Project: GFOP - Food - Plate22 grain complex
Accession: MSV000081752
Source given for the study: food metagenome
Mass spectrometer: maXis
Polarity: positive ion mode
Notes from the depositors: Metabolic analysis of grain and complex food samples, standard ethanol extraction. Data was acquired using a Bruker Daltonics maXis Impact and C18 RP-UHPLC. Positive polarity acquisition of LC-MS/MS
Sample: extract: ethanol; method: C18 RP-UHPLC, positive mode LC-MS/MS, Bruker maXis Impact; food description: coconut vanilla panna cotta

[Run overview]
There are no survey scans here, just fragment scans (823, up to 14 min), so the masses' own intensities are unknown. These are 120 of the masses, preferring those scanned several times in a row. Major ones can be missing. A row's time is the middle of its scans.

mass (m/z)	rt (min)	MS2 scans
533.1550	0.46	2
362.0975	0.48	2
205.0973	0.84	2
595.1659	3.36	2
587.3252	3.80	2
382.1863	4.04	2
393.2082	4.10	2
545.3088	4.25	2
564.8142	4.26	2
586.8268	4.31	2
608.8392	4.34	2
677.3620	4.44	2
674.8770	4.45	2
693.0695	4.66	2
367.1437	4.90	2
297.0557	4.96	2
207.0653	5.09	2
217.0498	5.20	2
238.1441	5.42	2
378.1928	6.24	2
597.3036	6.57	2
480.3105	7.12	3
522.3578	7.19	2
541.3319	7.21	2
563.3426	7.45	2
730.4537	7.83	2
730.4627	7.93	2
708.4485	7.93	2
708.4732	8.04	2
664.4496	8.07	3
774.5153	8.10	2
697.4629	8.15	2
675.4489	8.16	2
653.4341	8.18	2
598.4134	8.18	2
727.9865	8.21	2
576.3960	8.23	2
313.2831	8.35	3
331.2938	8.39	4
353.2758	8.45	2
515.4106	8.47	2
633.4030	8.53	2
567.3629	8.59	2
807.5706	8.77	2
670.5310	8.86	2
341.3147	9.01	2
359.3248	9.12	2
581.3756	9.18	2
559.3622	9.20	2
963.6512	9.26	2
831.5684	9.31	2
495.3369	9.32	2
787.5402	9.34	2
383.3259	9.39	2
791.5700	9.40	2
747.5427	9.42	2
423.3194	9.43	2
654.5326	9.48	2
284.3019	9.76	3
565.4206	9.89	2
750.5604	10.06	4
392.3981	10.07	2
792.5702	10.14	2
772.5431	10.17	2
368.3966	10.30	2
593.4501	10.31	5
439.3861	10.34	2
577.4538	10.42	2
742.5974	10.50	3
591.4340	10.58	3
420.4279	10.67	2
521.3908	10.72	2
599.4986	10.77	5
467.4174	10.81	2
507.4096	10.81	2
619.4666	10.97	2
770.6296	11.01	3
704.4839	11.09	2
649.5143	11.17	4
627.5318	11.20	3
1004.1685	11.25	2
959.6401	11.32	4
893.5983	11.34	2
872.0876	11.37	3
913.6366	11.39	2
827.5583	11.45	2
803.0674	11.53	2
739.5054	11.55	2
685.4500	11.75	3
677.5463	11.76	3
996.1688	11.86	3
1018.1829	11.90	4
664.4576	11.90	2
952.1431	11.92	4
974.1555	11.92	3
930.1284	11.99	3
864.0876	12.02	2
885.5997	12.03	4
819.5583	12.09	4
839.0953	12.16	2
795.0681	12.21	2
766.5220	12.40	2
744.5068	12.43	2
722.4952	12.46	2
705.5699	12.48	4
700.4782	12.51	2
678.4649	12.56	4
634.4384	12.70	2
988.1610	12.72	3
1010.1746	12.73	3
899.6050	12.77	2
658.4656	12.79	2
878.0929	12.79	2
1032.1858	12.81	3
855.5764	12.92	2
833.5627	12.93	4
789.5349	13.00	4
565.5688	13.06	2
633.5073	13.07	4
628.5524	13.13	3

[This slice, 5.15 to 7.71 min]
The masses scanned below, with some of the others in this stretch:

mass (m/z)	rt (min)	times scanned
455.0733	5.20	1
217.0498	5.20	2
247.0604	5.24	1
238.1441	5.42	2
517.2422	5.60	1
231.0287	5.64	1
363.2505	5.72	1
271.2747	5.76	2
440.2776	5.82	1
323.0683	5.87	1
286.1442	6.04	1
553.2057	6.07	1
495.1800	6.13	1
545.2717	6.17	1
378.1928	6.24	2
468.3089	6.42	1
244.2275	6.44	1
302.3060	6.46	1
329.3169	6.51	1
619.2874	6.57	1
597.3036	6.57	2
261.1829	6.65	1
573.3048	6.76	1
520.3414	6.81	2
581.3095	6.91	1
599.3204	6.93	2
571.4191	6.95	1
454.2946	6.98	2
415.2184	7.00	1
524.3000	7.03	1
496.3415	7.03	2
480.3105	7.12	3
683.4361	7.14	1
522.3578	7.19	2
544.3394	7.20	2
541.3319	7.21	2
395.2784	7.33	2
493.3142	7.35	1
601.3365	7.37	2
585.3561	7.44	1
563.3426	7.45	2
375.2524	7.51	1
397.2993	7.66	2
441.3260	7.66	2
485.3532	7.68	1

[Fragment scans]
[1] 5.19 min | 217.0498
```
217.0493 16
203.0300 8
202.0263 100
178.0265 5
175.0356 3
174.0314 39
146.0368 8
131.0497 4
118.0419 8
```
[M+H]+ of C12H8O4; probably Bergapten, COc1c2ccoc2cc2oc(=O)ccc12 or a near isomer. Estimated probability 0.75. Likely class: Coumarins and derivatives.
Peak assignments:
- 174.0314 C10H6O3+•
- 202.0263 C11H6O4+•
- 217.0493 precursor
Structure candidates for C12H8O4 [M+H]+, most likely first:
- Bergapten, COc1c2ccoc2cc2oc(=O)ccc12 46%
- methoxsalen, COc1c2occc2cc2ccc(=O)oc12 6%
- 4-methoxyfuro[2,3-f]chromen-7-one, COc1cc2oc(=O)ccc2c2occc12 6%
- other 42%

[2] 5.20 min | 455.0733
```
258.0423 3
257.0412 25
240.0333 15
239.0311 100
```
Elutes with scan 1, and together they fit one molecule, C12H8O4, as [M+H]+ there and [2M+Na]+ here. The ion is then C24H16NaO8+.
Peak assignments:
- 239.0311 C12H8NaO4+
- 257.0412 C12H10NaO5+

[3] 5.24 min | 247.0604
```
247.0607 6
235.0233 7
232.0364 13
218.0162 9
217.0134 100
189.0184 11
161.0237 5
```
C13H10O5, seen as [M+H]+. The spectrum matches Isopimpinellin, c12ccoc1c(OC)c1oc(=O)ccc1c2OC (MSI level 2). Compound class: Phenylpropanoids and polyketides > Coumarins and derivatives.
Peak assignments:
- 161.0237 C9H5O3+ loss of C4H6O2
- 232.0364 C12H8O5+•
- 247.0607 precursor

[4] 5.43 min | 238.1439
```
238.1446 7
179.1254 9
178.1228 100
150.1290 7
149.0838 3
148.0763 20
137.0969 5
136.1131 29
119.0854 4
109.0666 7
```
Likely formula C13H19NO3 ([M+H]+, ion C13H20NO3+). Estimated probability 0.89.
Peak assignments:
- 136.1131 C9H14N+
- 137.0969 C9H13O+
- 148.0763 C9H10NO+ loss of C4H10O2
- 150.1290 C10H16N+ loss of C3H4O3
- 178.1228 C11H16NO+ loss of C2H4O2
- 238.1446 precursor

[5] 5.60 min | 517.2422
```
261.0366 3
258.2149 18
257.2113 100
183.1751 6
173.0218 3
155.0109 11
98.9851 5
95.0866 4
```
Tentatively the lipid LPI 12:0 (C21H41O12P, [M+H]+). Estimated probability 0.67.
Peak assignments:
- 98.9851 H4O4P+
- 155.0109 C3H8O5P+
- 183.1751 C12H23O+
- 257.2113 C15H29O3+

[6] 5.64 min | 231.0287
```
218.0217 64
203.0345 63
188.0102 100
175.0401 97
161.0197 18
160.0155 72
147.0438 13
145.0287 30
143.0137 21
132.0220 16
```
Composition C12H7O5+; not identified further. Estimated probability 0.95.
Peak assignments:
- 145.0287 C9H5O2+ loss of C3H2O3
- 147.0438 C9H7O2+ loss of C3O3
- 175.0401 C10H7O3+ loss of C2O2
- 203.0345 C11H7O4+ loss of CO
- 218.0217 C11H6O5+•

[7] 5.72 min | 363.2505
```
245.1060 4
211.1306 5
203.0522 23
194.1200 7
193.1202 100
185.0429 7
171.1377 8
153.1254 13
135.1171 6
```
Composition C20H36NaO4+; not identified further. Estimated probability 0.95.
Peak assignments:
- 135.1171 C10H15+
- 153.1254 C8H18NaO+
- 171.1377 C10H19O2+
- 193.1202 C10H18NaO2+
- 211.1306 C10H20NaO3+

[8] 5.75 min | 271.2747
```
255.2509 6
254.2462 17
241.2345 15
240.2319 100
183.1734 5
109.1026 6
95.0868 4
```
Losses from the precursor: CH5N to 240.2319. Formula candidates: C16H35N2O+ 0.87. Top candidate: [M+H]+ of C16H34N2O. Assuming C16H35N2O+: fragment formulas: 240.2319 C15H30NO+, 95.0868 C7H11+.

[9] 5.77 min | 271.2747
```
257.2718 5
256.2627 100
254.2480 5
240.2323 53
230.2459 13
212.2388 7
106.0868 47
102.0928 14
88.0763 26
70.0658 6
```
Composition C16H35N2O+; not identified further. This scan alone may not settle the call.

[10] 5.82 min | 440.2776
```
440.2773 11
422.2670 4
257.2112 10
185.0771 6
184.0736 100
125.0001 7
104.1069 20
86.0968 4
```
[M+H]+ of LPC 12:0, C20H42NO7P (rule-based lipid annotation).
Peak assignments:
- 104.1069 C5H14NO+
- 125.0001 C2H6O4P+
- 184.0736 C5H15NO4P+
- 257.2112 C15H29O3+
- 422.2670 C20H41NO6P+ loss of H2O
- 440.2773 precursor

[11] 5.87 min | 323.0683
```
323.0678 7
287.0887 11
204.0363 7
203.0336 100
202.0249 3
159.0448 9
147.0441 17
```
Tentatively CC(C)(Cl)C(O)COc1c2ccoc2cc2oc(=O)ccc12 (C16H15ClO5, [M+H]+). Estimated probability 0.56. Likely class: Coumarins and derivatives.
Peak assignments:
- 147.0441 C9H7O2+
- 159.0448 C10H7O2+
- 203.0336 C11H7O4+
- 323.0678 precursor
Structure candidates for C16H15ClO5 [M+H]+, most likely first:
- CC(C)(Cl)C(O)COc1c2ccoc2cc2oc(=O)ccc12 56%
- CC(C)(Cl)C(O)COc1coc2cc3oc(=O)ccc3cc12 (in silico) 3%
- other 41%

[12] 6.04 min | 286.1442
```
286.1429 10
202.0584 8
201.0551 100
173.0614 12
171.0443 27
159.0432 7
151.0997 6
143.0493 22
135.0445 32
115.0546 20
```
Piperine, C17H19NO3, [M+H]+, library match (level 2). SMILES O=C(C=CC=Cc1ccc2c(c1)OCO2)N1CCCCC1. Class: Alkaloids and derivatives.
Peak assignments:
- 115.0546 C9H7+
- 135.0445 C8H7O2+
- 143.0493 C10H7O+
- 171.0443 C11H7O2+
- 201.0551 C12H9O3+ (piece *C(=O)C=CC=Cc1ccc2c(c1)OCO2)
- 286.1429 precursor

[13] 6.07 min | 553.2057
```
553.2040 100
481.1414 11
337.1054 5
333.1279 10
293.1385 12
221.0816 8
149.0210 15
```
Tentative composition C28H34NaO10+. Estimated probability 0.56.
Peak assignments:
- 149.0210 C6H6NaO3+
- 221.0816 C12H13O4+
- 333.1279 C25H17O+
- 337.1054 C18H18NaO5+
- 553.2040 precursor
Structure candidates for C28H34O10 [M+Na]+, most likely first:
- O=C(OCCCCO)c1ccc(C(=O)OCCCCOC(=O)c2ccc(C(=O)OCCCCO)cc2)cc1 42%
- other 58%

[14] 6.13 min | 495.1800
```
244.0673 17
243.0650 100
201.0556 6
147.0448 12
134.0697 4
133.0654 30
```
Formula candidates: C19H31N2O13+ 0.13.

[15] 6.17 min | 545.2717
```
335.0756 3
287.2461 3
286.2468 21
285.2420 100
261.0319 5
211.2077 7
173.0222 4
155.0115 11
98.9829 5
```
Probably LPI 14:0, C23H45O12P, as [M+H]+. Estimated probability 0.77.
Peak assignments:
- 155.0115 C3H8O5P+
- 173.0222 C3H10O6P+
- 261.0319 C13H10O4P+
- 285.2420 C17H33O3+

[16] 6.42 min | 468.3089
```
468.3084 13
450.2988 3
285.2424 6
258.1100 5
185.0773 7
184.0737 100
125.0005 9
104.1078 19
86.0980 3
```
LPC 14:0, C22H46NO7P, [M+H]+; lysophosphatidylcholine by its class-specific fragments.
Peak assignments:
- 104.1078 C5H14NO+
- 125.0005 C2H6O4P+
- 184.0737 C5H15NO4P+
- 258.1100 C8H21NO6P+
- 285.2424 C17H33O3+
- 468.3084 precursor

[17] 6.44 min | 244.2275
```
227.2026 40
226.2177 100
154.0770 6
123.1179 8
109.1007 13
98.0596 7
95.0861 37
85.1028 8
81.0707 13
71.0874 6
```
Tentatively N-lauroylethanolamine, CCCCCCCCCCCC(=O)NCCO or a related isomer (C14H29NO2, [M+H]+). Estimated probability 0.62. Likely class: Organonitrogen compounds.
Peak assignments:
- 81.0707 C6H9+
- 95.0861 C7H11+
- 98.0596 C5H8NO+
- 109.1007 C8H13+
- 123.1179 C9H15+
- 226.2177 C14H28NO+ loss of H2O
- 227.2026 C14H27O2+ loss of NH3

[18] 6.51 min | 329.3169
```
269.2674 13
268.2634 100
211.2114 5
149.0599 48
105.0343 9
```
Tentatively N,N-dimethyl-3-(tetradecanoylamino)propan-1-amine oxide, CCCCCCCCCCCCCC(=O)NCCC[N+](C)(C)[O-] or a related isomer (C19H40N2O2, [M+H]+). Estimated probability 0.56.
Peak assignments:
- 268.2634 C17H34NO+ loss of C2H7NO

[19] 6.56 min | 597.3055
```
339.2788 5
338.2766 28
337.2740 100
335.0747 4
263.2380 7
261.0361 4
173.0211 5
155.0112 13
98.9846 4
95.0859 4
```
Tentatively the lipid LPI 18:2 (C27H49O12P, [M+H]+). Estimated probability 0.67.
Peak assignments:
- 98.9846 H4O4P+
- 155.0112 C3H8O5P+
- 173.0211 C3H10O6P+
- 263.2380 C18H31O+
- 337.2740 C21H37O3+

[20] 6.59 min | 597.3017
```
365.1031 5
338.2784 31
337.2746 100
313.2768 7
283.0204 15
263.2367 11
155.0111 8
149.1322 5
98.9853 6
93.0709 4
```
Tentatively the lipid LPI 18:2 (C27H49O12P, [M+H]+). Estimated probability 0.66.
Peak assignments:
- 93.0709 C7H9+
- 98.9853 H4O4P+
- 149.1322 C11H17+
- 155.0111 C3H8O5P+
- 263.2367 C18H31O+
- 283.0204 C8H12O9P+
- 337.2746 C21H37O3+

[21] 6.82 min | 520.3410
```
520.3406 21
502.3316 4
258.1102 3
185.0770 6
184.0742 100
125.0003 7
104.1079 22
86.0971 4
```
Lipid: LPC 18:2 (C26H50NO7P, [M+H]+).
Peak assignments:
- 86.0971 C5H12N+
- 104.1079 C5H14NO+
- 125.0003 C2H6O4P+
- 184.0742 C5H15NO4P+
- 502.3316 C26H49NO6P+ loss of H2O
- 520.3406 precursor

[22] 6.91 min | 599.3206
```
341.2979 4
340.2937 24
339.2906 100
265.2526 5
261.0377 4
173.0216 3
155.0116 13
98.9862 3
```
Likely formula C27H51O12P ([M+H]+, ion C27H52O12P+). Estimated probability 0.99. Likely class: Glycerophospholipids.
Peak assignments:
- 155.0116 C3H8O5P+
- 261.0377 C6H14O9P+
- 265.2526 C18H33O+
- 339.2906 C21H39O3+

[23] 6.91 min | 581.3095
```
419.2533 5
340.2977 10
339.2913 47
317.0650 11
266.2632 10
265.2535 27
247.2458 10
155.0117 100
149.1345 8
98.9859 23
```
Appears at about the same time as scan 22, and the two masses fit one molecule, C27H51O12P, as [M+H]+ there and [M+H-H2O]+ here. Tentatively the lipid LPI 18:1 (C27H51O12P, [M+H-H2O]+). Estimated probability 0.53.
Peak assignments:
- 155.0117 C3H8O5P+
- 265.2535 C18H33O+
- 339.2913 C21H39O3+

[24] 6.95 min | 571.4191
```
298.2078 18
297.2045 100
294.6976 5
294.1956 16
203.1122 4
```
Composition C30H60NaO8+; not identified further. Estimated probability 0.98. Likely class: Glycerolipids.
Peak assignments:
- 297.2045 C15H30NaO4+

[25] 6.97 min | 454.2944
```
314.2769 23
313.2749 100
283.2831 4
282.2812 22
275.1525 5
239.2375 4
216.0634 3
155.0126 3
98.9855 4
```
lysophosphatidylethanolamine; LPE 16:0; C21H44NO7P; [M+H]+.
Peak assignments:
- 239.2375 C16H31O+
- 282.2812 C18H36NO+
- 313.2749 C19H37O3+

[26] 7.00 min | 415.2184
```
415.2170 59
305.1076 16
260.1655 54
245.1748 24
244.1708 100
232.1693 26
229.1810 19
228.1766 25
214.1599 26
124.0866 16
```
Tentative composition C22H31N4O2S+. Estimated probability 0.64.
Peak assignments:
- 124.0866 C6H10N3+
- 214.1599 C15H20N+
- 228.1766 C16H22N+
- 232.1693 C15H22NO+
- 244.1708 C16H22NO+
- 260.1655 C16H22NO2+
- 305.1076 C14H17N4O2S+
- 415.2170 precursor

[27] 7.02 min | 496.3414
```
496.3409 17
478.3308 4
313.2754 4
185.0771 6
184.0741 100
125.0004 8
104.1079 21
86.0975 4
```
lysophosphatidylcholine; LPC 16:0; C24H50NO7P; [M+H]+.
Peak assignments:
- 86.0975 C5H12N+
- 104.1079 C5H14NO+
- 125.0004 C2H6O4P+
- 184.0741 C5H15NO4P+
- 313.2754 C19H37O3+
- 478.3308 C24H49NO6P+ loss of H2O
- 496.3409 precursor

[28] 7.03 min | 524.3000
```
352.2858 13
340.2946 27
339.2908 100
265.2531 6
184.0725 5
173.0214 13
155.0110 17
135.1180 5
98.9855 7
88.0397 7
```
[M+H]+ of C24H46NO9P. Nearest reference: LPS 18:1; the fit is partial. The chain is known only by its carbons and double bonds. (lysophosphatidylserine).
Peak assignments:
- 88.0397 C3H6NO2+
- 98.9855 H4O4P+
- 155.0110 C3H8O5P+
- 173.0214 C3H10O6P+
- 265.2531 C18H33O+
- 339.2908 C21H39O3+
- 352.2858 C21H38NO3+

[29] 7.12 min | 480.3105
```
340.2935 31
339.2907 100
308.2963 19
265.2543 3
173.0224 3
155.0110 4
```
LPE 18:1, C23H46NO7P, [M+H]+; lysophosphatidylethanolamine by its class-specific fragments. The chain is known only by its carbons and double bonds.
Peak assignments:
- 155.0110 C3H8O5P+
- 308.2963 C20H38NO+
- 339.2907 C21H39O3+

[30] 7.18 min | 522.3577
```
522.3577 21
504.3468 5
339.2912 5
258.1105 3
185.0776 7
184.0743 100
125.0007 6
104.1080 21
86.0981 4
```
Fragments are those of a lysophosphatidylcholine. Mass fits LPC 18:1, C26H52NO7P, as [M+H]+. Double-bond position and branching are not determined.
Peak assignments:
- 104.1080 C5H14NO+
- 125.0007 C2H6O4P+
- 184.0743 C5H15NO4P+
- 339.2912 C21H39O3+
- 504.3468 C26H51NO6P+ loss of H2O
- 522.3577 precursor

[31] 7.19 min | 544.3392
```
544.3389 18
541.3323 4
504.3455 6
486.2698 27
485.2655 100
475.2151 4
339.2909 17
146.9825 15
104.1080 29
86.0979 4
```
Appears at about the same time as scan 30, and together they fit one molecule, C26H52NO7P, as [M+H]+ there and [M+Na]+ here. That would make the ion C26H52NNaO7P+.
Peak assignments:
- 104.1080 C5H14NO+
- 146.9825 C2H5NaO4P+
- 339.2909 C21H39O3+
- 485.2655 C23H43NaO7P+ loss of C3H9N
- 544.3389 precursor

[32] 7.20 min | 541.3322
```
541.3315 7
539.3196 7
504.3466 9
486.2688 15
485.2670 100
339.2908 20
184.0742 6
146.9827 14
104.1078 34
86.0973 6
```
Low-mass fragments fit 104.1078 C5H14NO+, 86.0973 C5H12N+.

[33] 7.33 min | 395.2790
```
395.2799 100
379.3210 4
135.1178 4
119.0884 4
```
Tentatively tylactone, CCC1CC(C)C(=O)C=CC(C)=CC(C)C(CC)OC(=O)CC(O)C(C)C1O (C23H38O5, [M+H]+).

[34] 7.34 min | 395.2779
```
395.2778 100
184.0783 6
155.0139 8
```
Tentative composition C23H39O5+. This scan alone may not settle the call.

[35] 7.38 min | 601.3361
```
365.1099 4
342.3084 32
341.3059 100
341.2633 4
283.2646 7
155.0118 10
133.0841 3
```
Probably LPI 18:0, C27H53O12P, as [M+H]+. Estimated probability 0.76.
Peak assignments:
- 155.0118 C3H8O5P+
- 283.2646 C18H35O2+
- 341.3059 C21H41O3+

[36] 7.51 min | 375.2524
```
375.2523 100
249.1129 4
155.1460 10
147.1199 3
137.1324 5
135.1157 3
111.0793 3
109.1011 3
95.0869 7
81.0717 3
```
Low-mass fragments fit 137.1324 C10H17+, 109.1011 C8H13+, 95.0869 C7H11+.

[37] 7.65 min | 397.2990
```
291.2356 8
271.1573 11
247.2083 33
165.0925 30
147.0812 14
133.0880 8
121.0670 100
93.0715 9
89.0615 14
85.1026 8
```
Low-mass fragments fit 165.0925 C10H13O2+.

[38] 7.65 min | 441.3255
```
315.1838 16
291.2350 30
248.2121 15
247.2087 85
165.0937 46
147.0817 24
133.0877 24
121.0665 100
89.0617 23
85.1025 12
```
Low-mass fragments fit 85.1025 C6H13+.

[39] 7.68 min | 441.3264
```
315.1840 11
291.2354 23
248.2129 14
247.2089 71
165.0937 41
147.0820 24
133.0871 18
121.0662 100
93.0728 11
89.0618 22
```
Low-mass fragments fit 133.0871 C6H13O3+.

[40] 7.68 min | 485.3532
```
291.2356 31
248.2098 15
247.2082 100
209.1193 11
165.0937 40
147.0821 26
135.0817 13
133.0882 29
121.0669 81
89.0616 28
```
Low-mass fragments fit 135.0817 C9H11O+.

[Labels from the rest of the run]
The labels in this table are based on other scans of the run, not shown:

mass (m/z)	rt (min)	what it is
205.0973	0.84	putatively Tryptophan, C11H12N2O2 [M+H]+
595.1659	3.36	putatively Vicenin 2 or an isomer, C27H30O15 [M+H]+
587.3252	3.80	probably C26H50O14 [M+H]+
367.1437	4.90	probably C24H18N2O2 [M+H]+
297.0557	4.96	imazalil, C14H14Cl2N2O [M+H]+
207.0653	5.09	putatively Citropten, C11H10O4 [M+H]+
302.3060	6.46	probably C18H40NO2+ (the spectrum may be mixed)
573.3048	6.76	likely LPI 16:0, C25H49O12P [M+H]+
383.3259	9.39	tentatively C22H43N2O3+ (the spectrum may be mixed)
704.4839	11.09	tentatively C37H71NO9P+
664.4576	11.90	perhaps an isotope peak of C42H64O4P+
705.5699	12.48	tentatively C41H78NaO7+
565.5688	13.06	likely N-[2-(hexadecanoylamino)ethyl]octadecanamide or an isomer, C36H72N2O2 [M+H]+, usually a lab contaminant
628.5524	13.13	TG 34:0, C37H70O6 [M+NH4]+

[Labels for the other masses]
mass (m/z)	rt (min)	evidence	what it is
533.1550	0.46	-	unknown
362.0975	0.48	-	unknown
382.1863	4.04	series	likely a PEG-type polymer or detergent, one of a series 44.026 Da apart in neutral mass
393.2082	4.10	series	likely a PEG-type polymer or detergent, one of a series 44.026 Da apart in neutral mass
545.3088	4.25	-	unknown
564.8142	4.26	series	likely a PEG-type polymer or detergent, one of a series 44.026 Da apart in neutral mass
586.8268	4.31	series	likely a PEG-type polymer or detergent, one of a series 44.026 Da apart in neutral mass
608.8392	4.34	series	likely a PEG-type polymer or detergent, one of a series 44.026 Da apart in neutral mass
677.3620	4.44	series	likely a PEG-type polymer or detergent, one of a series 44.026 Da apart in neutral mass
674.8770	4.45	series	likely a PEG-type polymer or detergent, one of a series 44.026 Da apart in neutral mass
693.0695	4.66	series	likely a PEG-type polymer or detergent, one of a series 44.026 Da apart in neutral mass
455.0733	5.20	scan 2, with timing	probably [2M+Na]+ of the molecule that gives 217.0498 (likely Bergapten or an isomer)
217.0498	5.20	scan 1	likely Bergapten or an isomer, C12H8O4 [M+H]+
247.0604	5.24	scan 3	putatively Isopimpinellin, C13H10O5 [M+H]+
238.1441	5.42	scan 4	probably C13H19NO3 [M+H]+
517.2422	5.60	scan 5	tentatively LPI 12:0, C21H41O12P [M+H]+, often an added standard
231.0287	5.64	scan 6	C12H7O5+
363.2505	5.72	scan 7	C20H36NaO4+
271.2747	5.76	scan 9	probably C16H35N2O+
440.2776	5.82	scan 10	LPC 12:0, C20H42NO7P [M+H]+
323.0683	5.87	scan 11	tentatively CC(C)(Cl)C(O)COc1c2ccoc2cc2oc(=O)ccc12, C16H15ClO5 [M+H]+
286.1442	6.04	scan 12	putatively Piperine, C17H19NO3 [M+H]+
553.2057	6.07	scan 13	tentatively C28H34NaO10+
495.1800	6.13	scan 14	unknown
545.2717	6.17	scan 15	likely LPI 14:0, C23H45O12P [M+H]+
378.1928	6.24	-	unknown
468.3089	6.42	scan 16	LPC 14:0, C22H46NO7P [M+H]+
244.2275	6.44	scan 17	tentatively N-lauroylethanolamine or an isomer, C14H29NO2 [M+H]+
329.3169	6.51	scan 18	tentatively N,N-dimethyl-3-(tetradecanoylamino)propan-1-amine oxide or an isomer, C19H40N2O2 [M+H]+, usually a lab contaminant
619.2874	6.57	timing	probably [M+Na]+ of the molecule that gives 597.3036 (tentatively LPI 18:2)
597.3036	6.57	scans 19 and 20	tentatively LPI 18:2, C27H49O12P [M+H]+
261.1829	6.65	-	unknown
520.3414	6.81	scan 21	LPC 18:2, C26H50NO7P [M+H]+
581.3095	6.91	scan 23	tentatively LPI 18:1, C27H51O12P [M+H-H2O]+
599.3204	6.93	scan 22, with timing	probably [M+H]+ of the molecule that gives 581.3095 (tentatively LPI 18:1)
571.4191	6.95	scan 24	C30H60NaO8+
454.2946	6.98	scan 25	LPE 16:0, C21H44NO7P [M+H]+
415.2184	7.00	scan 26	tentatively C22H31N4O2S+
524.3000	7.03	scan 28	tentatively LPS 18:1 or an isomer, C24H46NO9P [M+H]+
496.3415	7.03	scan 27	LPC 16:0, C24H50NO7P [M+H]+
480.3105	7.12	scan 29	LPE 18:1, C23H46NO7P [M+H]+
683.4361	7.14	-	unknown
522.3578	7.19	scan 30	LPC 18:1, C26H52NO7P [M+H]+
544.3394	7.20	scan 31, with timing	probably [M+Na]+ of the molecule that gives 522.3578 (LPC 18:1)
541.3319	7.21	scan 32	unknown
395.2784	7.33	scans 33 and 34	tentatively tylactone, C23H38O5 [M+H]+
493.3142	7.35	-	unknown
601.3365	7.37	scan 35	likely LPI 18:0, C27H53O12P [M+H]+
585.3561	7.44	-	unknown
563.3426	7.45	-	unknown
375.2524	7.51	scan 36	unknown
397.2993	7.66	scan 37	unknown
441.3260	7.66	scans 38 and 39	unknown
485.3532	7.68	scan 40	unknown
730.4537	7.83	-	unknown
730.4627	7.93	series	likely a PEG-type polymer or detergent, one of a series 44.026 Da apart in neutral mass
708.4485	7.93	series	likely a PEG-type polymer or detergent, one of a series 44.026 Da apart in neutral mass
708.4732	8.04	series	likely a PEG-type polymer or detergent, one of a series 44.026 Da apart in neutral mass
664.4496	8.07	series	likely a PEG-type polymer or detergent, one of a series 44.026 Da apart in neutral mass
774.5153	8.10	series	likely a PEG-type polymer or detergent, one of a series 44.026 Da apart in neutral mass
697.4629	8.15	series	likely a PEG-type polymer or detergent, one of a series 44.026 Da apart in neutral mass
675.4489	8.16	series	likely a PEG-type polymer or detergent, one of a series 44.026 Da apart in neutral mass
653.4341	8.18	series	likely a PEG-type polymer or detergent, one of a series 44.026 Da apart in neutral mass
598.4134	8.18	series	likely a PEG-type polymer or detergent, one of a series 44.026 Da apart in neutral mass
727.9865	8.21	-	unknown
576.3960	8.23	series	likely a PEG-type polymer or detergent, one of a series 44.026 Da apart in neutral mass
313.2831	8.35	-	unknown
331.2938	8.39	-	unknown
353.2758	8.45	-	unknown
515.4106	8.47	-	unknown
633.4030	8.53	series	likely a PEG-type polymer or detergent, one of a series 44.026 Da apart in neutral mass
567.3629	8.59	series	likely a PEG-type polymer or detergent, one of a series 44.026 Da apart in neutral mass
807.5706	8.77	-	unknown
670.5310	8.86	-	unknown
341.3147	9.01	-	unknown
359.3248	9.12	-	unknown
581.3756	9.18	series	likely a PEG-type polymer or detergent, one of a series 44.026 Da apart in neutral mass
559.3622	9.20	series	likely a PEG-type polymer or detergent, one of a series 44.026 Da apart in neutral mass
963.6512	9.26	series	likely a PEG-type polymer or detergent, one of a series 44.026 Da apart in neutral mass
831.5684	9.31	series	likely a PEG-type polymer or detergent, one of a series 44.026 Da apart in neutral mass
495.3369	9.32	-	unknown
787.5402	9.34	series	likely a PEG-type polymer or detergent, one of a series 44.026 Da apart in neutral mass
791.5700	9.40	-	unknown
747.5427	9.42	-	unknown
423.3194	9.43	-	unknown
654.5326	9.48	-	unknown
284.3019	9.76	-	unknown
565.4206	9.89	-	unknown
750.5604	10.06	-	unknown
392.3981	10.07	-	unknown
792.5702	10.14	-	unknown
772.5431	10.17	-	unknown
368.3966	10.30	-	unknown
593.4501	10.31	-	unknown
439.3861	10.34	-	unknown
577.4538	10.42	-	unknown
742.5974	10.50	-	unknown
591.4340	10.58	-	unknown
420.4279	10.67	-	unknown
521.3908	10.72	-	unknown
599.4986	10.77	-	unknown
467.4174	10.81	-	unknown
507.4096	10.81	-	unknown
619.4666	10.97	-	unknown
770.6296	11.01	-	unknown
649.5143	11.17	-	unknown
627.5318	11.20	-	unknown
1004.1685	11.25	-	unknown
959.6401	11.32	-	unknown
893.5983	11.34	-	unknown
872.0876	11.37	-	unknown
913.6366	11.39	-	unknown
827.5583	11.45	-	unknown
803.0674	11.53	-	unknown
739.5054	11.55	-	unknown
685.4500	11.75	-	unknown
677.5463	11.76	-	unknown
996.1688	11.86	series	likely a PEG-type polymer or detergent, one of a series 44.026 Da apart in neutral mass
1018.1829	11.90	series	likely a PEG-type polymer or detergent, one of a series 44.026 Da apart in neutral mass
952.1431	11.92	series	likely a PEG-type polymer or detergent, one of a series 44.026 Da apart in neutral mass
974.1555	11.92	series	likely a PEG-type polymer or detergent, one of a series 44.026 Da apart in neutral mass
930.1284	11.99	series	likely a PEG-type polymer or detergent, one of a series 44.026 Da apart in neutral mass
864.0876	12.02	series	likely a PEG-type polymer or detergent, one of a series 44.026 Da apart in neutral mass
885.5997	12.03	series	likely a PEG-type polymer or detergent, one of a series 44.026 Da apart in neutral mass
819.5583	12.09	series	likely a PEG-type polymer or detergent, one of a series 44.026 Da apart in neutral mass
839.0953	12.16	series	likely a PEG-type polymer or detergent, one of a series 44.026 Da apart in neutral mass
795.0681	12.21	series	likely a PEG-type polymer or detergent, one of a series 44.026 Da apart in neutral mass
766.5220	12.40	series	likely a PEG-type polymer or detergent, one of a series 44.026 Da apart in neutral mass
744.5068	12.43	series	likely a PEG-type polymer or detergent, one of a series 44.026 Da apart in neutral mass
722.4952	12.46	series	likely a PEG-type polymer or detergent, one of a series 44.026 Da apart in neutral mass
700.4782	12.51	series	likely a PEG-type polymer or detergent, one of a series 44.026 Da apart in neutral mass
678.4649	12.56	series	likely a PEG-type polymer or detergent, one of a series 44.026 Da apart in neutral mass
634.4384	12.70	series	likely a PEG-type polymer or detergent, one of a series 44.026 Da apart in neutral mass
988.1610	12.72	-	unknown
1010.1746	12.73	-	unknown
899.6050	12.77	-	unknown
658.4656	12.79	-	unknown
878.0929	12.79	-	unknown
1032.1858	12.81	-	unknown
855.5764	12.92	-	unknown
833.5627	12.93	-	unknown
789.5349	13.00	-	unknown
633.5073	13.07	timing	probably [M+Na]+ of the molecule that gives 628.5524 (TG 34:0)

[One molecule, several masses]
- At 5.20 min, 2 masses probably come from one molecule, likely Bergapten or an isomer (C12H8O4): 217.0498 [M+H]+ and 455.0733 [2M+Na]+.
- At 6.57 min, 2 masses probably come from one molecule, tentatively LPI 18:2 (C27H49O12P): 597.3036 [M+H]+ and 619.2874 [M+Na]+.
- At 6.91 min, 2 masses probably come from one molecule, tentatively LPI 18:1 (C27H51O12P): 581.3095 [M+H-H2O]+ and 599.3204 [M+H]+.
- At 7.19 min, 2 masses probably come from one molecule, LPC 18:1 (C26H52NO7P): 522.3578 [M+H]+ and 544.3394 [M+Na]+.
- At 13.13 min, 2 masses probably come from one molecule, TG 34:0 (C37H70O6): 628.5524 [M+NH4]+ and 633.5073 [M+Na]+.